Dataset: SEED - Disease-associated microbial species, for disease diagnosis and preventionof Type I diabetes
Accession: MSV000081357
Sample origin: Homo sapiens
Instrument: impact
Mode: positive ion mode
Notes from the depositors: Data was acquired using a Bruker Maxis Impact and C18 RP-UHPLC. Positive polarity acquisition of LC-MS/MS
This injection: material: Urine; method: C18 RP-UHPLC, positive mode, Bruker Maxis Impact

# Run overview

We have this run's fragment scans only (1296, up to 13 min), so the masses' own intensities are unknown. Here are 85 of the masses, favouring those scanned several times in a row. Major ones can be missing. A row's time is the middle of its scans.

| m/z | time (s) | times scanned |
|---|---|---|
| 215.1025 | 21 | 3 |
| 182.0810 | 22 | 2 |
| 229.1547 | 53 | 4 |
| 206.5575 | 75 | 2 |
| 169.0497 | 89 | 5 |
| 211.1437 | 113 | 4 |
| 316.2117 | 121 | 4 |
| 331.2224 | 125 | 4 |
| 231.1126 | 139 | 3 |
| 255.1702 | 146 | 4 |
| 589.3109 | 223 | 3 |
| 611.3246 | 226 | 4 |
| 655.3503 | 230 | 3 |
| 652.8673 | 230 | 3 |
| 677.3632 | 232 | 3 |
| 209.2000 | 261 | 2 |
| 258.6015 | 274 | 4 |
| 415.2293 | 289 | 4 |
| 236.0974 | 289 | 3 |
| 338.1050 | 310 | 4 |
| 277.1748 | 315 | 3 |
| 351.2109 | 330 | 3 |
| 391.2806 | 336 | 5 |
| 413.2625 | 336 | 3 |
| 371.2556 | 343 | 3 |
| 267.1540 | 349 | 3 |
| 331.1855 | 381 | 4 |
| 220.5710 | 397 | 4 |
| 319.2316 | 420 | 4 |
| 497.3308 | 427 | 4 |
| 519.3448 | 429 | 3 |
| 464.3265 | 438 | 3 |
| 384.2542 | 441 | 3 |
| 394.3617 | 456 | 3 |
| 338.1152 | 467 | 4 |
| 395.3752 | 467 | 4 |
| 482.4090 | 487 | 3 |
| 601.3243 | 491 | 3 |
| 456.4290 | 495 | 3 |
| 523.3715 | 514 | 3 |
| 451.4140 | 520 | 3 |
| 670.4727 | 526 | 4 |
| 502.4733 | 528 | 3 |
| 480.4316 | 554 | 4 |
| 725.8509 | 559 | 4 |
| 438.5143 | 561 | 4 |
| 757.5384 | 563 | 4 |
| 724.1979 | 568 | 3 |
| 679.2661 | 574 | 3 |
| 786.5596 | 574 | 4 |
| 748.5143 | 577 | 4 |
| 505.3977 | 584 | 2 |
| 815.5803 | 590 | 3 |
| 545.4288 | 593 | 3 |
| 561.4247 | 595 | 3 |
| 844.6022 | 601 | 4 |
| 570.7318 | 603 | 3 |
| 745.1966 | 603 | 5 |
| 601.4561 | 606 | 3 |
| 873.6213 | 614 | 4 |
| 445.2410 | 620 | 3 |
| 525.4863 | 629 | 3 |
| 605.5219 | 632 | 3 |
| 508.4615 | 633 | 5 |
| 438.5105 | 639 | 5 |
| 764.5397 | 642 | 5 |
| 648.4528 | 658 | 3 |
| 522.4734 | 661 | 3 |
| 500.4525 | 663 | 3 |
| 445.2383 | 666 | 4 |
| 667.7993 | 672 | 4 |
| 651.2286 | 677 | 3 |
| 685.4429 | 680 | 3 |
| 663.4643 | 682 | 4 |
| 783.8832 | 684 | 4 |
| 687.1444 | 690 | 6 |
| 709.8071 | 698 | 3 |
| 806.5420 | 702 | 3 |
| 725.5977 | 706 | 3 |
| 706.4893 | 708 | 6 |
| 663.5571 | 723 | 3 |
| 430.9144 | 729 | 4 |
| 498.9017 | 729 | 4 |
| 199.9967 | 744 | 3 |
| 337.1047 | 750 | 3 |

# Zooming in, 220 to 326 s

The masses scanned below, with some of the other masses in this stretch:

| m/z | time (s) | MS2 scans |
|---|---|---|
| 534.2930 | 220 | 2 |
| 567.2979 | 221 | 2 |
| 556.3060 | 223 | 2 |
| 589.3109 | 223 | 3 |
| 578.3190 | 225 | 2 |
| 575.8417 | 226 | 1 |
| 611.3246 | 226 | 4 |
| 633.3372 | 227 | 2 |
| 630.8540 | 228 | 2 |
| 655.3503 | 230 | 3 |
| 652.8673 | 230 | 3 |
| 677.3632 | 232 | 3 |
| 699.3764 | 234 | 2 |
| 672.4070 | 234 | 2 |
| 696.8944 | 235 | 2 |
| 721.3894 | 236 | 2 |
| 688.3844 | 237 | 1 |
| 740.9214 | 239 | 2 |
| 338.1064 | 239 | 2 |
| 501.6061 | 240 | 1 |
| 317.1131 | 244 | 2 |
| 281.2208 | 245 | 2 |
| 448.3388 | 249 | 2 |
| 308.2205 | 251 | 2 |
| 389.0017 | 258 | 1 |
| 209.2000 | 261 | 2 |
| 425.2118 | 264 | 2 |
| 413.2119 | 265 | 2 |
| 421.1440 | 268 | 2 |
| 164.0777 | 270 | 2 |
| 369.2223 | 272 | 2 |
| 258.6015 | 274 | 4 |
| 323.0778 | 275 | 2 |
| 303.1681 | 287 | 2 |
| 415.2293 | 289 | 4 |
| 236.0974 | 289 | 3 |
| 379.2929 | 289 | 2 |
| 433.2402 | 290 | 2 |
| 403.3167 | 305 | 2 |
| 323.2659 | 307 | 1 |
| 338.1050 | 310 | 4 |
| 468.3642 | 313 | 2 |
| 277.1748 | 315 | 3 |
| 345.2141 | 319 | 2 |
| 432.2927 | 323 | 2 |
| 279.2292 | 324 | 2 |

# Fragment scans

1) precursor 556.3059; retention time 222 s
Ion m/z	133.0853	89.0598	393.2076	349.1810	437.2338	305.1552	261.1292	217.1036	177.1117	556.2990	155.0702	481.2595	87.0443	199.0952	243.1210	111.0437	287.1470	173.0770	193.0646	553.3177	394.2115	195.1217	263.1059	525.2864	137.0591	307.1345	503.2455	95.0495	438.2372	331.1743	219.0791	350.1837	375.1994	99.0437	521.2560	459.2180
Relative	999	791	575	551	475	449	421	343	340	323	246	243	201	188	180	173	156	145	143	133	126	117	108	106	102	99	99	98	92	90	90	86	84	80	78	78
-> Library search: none. No formula scored well. By mass alone: 89.0598 C4H9O2+, 87.0443 C4H7O2+. Possible markers: 89.0598 (polyethylene glycol unit).

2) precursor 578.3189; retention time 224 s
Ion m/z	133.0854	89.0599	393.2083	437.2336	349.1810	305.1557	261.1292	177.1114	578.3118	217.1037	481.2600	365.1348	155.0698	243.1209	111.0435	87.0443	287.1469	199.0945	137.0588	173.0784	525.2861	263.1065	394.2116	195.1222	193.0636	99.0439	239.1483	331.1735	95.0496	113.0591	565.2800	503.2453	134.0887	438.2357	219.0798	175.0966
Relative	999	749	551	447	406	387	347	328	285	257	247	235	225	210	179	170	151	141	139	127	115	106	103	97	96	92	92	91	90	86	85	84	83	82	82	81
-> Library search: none. Tentative formulas, best first: C31H49NO7P+, score 0.13. By mass alone: 89.0599 C4H9O2+, 87.0443 C4H7O2+. Possible markers: 89.0599 (polyethylene glycol unit).

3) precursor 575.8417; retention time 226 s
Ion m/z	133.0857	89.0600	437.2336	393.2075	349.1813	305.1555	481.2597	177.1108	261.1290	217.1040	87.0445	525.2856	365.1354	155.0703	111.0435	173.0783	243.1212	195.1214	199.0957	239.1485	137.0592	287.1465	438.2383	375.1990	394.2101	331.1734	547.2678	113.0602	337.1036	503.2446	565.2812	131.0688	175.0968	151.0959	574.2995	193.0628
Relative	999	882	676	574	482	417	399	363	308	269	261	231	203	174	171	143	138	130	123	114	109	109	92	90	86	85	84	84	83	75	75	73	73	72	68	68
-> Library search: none. No formula scored well. By mass alone: 89.0600 C4H9O2+, 87.0445 C4H7O2+. Possible markers: 89.0600 (polyethylene glycol unit).

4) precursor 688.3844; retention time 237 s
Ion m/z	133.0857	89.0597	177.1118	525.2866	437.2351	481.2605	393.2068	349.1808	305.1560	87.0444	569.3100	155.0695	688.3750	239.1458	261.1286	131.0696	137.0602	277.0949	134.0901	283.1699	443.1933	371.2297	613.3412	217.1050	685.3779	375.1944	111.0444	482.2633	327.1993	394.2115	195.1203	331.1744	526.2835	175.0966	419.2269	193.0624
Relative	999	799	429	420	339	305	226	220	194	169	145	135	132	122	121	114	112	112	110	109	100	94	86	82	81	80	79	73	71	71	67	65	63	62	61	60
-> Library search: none. Tentative formulas, best first: C34H58NO13+, score 0.23. By mass alone: 89.0597 C4H9O2+, 87.0444 C4H7O2+. Possible markers: 89.0597 (polyethylene glycol unit).

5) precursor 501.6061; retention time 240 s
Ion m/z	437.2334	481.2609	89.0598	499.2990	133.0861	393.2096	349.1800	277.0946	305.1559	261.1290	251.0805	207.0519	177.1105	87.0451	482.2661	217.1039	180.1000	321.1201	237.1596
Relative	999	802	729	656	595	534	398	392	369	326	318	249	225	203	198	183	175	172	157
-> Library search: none. No formula scored well. By mass alone: 89.0598 C4H9O2+, 87.0451 C4H7O2+. Possible markers: 89.0598 (polyethylene glycol unit).

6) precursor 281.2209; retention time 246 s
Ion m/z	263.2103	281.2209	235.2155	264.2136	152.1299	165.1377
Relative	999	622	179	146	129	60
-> Ion C16H29N2O2+, likely [M+H]+ of C16H28N2O2; structure open. (p = 0.99).
Assigned peaks:
165.1377: C10H17N2+
235.2155: C15H27N2+ loss of CH2O2
263.2103: C16H27N2O+ loss of H2O
281.2209: C16H29N2O2+ precursor

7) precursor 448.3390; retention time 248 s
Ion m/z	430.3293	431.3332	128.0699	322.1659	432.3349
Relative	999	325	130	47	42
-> Composition C27H46NO4+; not identified further. (p = 1.00). Likely class: Steroids and steroid derivatives.
Assigned peaks:
128.0699: C6H10NO2+
430.3293: C27H44NO3+ loss of H2O

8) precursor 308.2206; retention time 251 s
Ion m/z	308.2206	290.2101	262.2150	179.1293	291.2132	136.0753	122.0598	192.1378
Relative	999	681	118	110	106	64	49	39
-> Ion C18H30NO3+, likely [M+H]+ of C18H29NO3; structure open. (p = 1.00). Likely class: Pyridines and derivatives.
Assigned peaks:
122.0598: C7H8NO+
136.0753: C8H10NO+
192.1378: C12H18NO+
262.2150: C17H28NO+ loss of CH2O2
290.2101: C18H28NO2+ loss of H2O
308.2206: C18H30NO3+ precursor

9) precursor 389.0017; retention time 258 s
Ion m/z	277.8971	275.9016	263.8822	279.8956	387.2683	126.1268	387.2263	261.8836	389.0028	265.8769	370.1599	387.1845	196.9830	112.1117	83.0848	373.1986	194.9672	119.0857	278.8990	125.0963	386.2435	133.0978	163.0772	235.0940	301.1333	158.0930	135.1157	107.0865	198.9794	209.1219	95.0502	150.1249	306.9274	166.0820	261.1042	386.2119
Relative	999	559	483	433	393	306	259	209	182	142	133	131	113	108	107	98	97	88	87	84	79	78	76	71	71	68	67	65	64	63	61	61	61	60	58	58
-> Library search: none. No formula scored well. By mass alone: 126.1268 C8H16N+, 112.1117 C7H14N+, 107.0865 C8H11+, 83.0848 C6H11+.

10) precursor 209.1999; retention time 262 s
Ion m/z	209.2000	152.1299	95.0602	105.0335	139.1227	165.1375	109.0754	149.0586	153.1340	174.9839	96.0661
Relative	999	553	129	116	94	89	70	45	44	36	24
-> Ion C13H25N2+, likely [M+H]+ of C13H24N2; structure open. (p = 0.98). Likely class: Azoles.
Assigned peaks:
95.0602: C5H7N2+
109.0754: C6H9N2+
139.1227: C8H15N2+ loss of C5H10
165.1375: C10H17N2+ loss of C3H8
209.2000: C13H25N2+ precursor
Chance of each structure for C13H24N2 [M+H]+:
2,5-dipentyl-1H-imidazole, CCCCCc1cnc(CCCCC)[nH]1 (0.24)
3,5-dipentyl-1H-pyrazole, CCCCCc1cc(CCCCC)[nH]n1 (0.09)
4,5-dipentyl-1H-imidazole, CCCCCc1nc[nH]c1CCCCC (0.08)
none of these (0.59)

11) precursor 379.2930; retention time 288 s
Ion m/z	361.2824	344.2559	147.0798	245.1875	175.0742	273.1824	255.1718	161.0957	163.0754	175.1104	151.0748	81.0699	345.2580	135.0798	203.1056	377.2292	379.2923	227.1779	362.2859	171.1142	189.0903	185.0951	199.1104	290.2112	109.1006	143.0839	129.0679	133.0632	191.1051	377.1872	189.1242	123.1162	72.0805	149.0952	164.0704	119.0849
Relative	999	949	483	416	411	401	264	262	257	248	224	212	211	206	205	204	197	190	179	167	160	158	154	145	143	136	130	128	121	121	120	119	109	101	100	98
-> Ion C22H39N2O3+, likely [M+H]+ of C22H38N2O3; structure open. (p = 0.77).
Assigned peaks:
72.0805: C4H10N+
81.0699: C6H9+
109.1006: C8H13+
119.0849: C9H11+
123.1162: C9H15+
129.0679: C10H9+
133.0632: C9H9O+
135.0798: C9H11O+
143.0839: C11H11+
147.0798: C10H11O+
149.0952: C10H13O+
151.0748: C9H11O2+
161.0957: C11H13O+
163.0754: C10H11O2+
164.0704: C9H10NO2+
171.1142: C13H15+
175.0742: C11H11O2+
175.1104: C12H15O+
185.0951: C13H13O+
189.0903: C12H13O2+
189.1242: C8H17N2O3+
191.1051: C12H15O2+
199.1104: C14H15O+
203.1056: C13H15O2+
255.1718: C13H23N2O3+
290.2112: C18H28NO2+ loss of C4H11NO
344.2559: C22H34NO2+ loss of H2O + NH3
361.2824: C22H37N2O2+ loss of H2O
379.2923: C22H39N2O3+ precursor

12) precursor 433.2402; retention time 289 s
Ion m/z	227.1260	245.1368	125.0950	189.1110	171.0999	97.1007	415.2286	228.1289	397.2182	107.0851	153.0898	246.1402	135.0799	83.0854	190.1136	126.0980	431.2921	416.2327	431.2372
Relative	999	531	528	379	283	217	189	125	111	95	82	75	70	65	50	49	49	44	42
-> Tentative composition C21H37O9+.
Assigned peaks:
83.0854: C6H11+
97.1007: C7H13+
107.0851: C8H11+
125.0950: C8H13O+
135.0799: C9H11O+
153.0898: C9H13O2+
171.0999: C9H15O3+
189.1110: C9H17O4+
227.1260: C12H19O4+
245.1368: C12H21O5+
397.2182: C21H33O7+ loss of 2 H2O
415.2286: C21H35O8+ loss of H2O

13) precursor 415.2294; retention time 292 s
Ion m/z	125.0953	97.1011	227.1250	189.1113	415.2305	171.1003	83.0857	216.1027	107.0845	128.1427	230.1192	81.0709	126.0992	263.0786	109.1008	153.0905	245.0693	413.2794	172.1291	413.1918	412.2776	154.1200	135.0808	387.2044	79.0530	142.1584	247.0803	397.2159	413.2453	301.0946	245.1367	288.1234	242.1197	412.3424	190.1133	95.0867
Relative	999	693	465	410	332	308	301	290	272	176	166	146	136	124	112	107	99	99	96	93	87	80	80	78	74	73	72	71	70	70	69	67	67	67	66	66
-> Composition C21H35O8+; not identified further. (p = 0.94).
Assigned peaks:
79.0530: C6H7+
81.0709: C6H9+
83.0857: C6H11+
95.0867: C7H11+
97.1011: C7H13+
107.0845: C8H11+
109.1008: C8H13+
125.0953: C8H13O+
135.0808: C9H11O+
153.0905: C9H13O2+
171.1003: C9H15O3+
189.1113: C9H17O4+
227.1250: C12H19O4+
245.1367: C12H21O5+
247.0803: C10H15O7+
387.2044: C19H31O8+ loss of C2H4
397.2159: C21H33O7+ loss of H2O
415.2305: C21H35O8+ precursor

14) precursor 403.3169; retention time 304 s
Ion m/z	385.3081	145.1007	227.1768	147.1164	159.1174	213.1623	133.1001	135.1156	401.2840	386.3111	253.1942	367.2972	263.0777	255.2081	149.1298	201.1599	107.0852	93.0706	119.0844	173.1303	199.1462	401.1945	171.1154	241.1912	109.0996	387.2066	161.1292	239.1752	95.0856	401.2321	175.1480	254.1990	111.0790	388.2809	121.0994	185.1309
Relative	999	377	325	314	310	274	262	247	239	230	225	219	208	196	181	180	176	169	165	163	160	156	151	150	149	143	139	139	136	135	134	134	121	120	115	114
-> Composition C26H43O3+; not identified further. (p = 0.99).
Assigned peaks:
93.0706: C7H9+
95.0856: C7H11+
107.0852: C8H11+
109.0996: C8H13+
111.0790: C7H11O+
119.0844: C9H11+
121.0994: C9H13+
133.1001: C10H13+
135.1156: C10H15+
145.1007: C11H13+
147.1164: C11H15+
159.1174: C12H15+
171.1154: C13H15+
173.1303: C13H17+
175.1480: C13H19+
185.1309: C14H17+
199.1462: C15H19+
213.1623: C16H21+
227.1768: C17H23+
255.2081: C19H27+
367.2972: C26H39O+ loss of 2 H2O
385.3081: C26H41O2+ loss of H2O

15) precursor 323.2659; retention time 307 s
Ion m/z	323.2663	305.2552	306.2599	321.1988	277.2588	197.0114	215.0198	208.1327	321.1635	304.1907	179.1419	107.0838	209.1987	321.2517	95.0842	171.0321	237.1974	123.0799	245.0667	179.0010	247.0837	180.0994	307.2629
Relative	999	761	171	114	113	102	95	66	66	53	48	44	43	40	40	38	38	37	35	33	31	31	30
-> Composition C19H35N2O2+; not identified further. This scan alone may not settle the call. (p = 0.92).
Assigned peaks:
95.0842: C7H11+
107.0838: C8H11+
123.0799: C8H11O+
179.1419: C12H19O+
180.0994: C10H14NO2+
208.1327: C12H18NO2+
209.1987: C13H25N2+
237.1974: C14H25N2O+ loss of C5H10O
305.2552: C19H33N2O+ loss of H2O
323.2663: C19H35N2O2+ precursor

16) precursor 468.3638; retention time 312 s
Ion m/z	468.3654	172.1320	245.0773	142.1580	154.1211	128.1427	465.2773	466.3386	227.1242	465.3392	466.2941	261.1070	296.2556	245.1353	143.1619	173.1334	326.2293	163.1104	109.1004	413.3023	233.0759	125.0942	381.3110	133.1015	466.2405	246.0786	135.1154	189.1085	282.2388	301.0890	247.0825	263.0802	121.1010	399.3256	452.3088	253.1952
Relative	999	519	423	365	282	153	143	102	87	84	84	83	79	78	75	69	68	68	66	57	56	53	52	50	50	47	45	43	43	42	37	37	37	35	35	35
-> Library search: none. No formula scored well. By mass alone: 142.1580 C9H20N+, 128.1427 C8H18N+.

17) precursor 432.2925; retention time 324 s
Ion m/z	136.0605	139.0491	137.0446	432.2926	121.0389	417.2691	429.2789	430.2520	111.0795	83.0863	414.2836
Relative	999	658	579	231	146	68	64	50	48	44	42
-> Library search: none. No formula scored well.

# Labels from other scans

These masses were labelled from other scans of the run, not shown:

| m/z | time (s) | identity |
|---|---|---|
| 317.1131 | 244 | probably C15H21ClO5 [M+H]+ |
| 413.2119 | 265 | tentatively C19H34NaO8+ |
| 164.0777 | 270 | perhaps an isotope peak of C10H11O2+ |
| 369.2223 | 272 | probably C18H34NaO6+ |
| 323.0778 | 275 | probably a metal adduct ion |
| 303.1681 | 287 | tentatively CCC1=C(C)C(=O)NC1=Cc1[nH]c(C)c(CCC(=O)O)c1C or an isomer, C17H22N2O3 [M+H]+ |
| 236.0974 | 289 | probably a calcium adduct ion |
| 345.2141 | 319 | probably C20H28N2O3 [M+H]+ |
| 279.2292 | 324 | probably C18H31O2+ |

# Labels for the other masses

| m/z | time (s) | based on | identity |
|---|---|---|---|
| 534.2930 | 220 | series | likely a PEG-type polymer or detergent, in a series 44.026 Da apart in neutral mass |
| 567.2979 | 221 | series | likely a PEG-type polymer or detergent, in a series 44.026 Da apart in neutral mass |
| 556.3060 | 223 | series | likely a PEG-type polymer or detergent, in a series 44.026 Da apart in neutral mass |
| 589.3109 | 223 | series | likely a PEG-type polymer or detergent, in a series 44.026 Da apart in neutral mass |
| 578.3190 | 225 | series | likely a PEG-type polymer or detergent, in a series 44.026 Da apart in neutral mass |
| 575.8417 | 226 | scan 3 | unknown |
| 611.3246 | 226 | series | likely a PEG-type polymer or detergent, in a series 44.026 Da apart in neutral mass |
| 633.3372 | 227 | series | likely a PEG-type polymer or detergent, in a series 44.026 Da apart in neutral mass |
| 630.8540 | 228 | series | likely a PEG-type polymer or detergent, in a series 44.026 Da apart in neutral mass |
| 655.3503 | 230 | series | likely a PEG-type polymer or detergent, in a series 44.026 Da apart in neutral mass |
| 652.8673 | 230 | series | likely a PEG-type polymer or detergent, in a series 44.026 Da apart in neutral mass |
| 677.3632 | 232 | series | likely a PEG-type polymer or detergent, in a series 44.026 Da apart in neutral mass |
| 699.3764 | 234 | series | likely a PEG-type polymer or detergent, in a series 44.026 Da apart in neutral mass |
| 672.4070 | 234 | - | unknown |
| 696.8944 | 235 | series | likely a PEG-type polymer or detergent, in a series 44.026 Da apart in neutral mass |
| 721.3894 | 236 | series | likely a PEG-type polymer or detergent, in a series 44.026 Da apart in neutral mass |
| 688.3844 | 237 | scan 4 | unknown |
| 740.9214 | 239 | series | likely a PEG-type polymer or detergent, in a series 44.026 Da apart in neutral mass |
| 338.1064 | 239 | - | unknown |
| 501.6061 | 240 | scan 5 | unknown |
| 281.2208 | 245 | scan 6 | probably C16H28N2O2 [M+H]+ |
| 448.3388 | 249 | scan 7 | C27H46NO4+ |
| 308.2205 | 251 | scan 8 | probably C18H29NO3 [M+H]+ |
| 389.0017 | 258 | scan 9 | unknown |
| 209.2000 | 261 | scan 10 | probably C13H24N2 [M+H]+ |
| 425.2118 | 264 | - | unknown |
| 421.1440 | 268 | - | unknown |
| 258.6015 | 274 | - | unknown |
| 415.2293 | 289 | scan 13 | C21H35O8+ |
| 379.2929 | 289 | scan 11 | probably C22H38N2O3 [M+H]+ |
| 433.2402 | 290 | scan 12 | tentatively C21H37O9+ |
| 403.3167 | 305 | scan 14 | C26H43O3+ |
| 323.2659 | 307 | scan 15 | probably C19H35N2O2+ |
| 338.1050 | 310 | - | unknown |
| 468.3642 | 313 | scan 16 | unknown |
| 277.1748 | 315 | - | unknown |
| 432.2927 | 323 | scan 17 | unknown |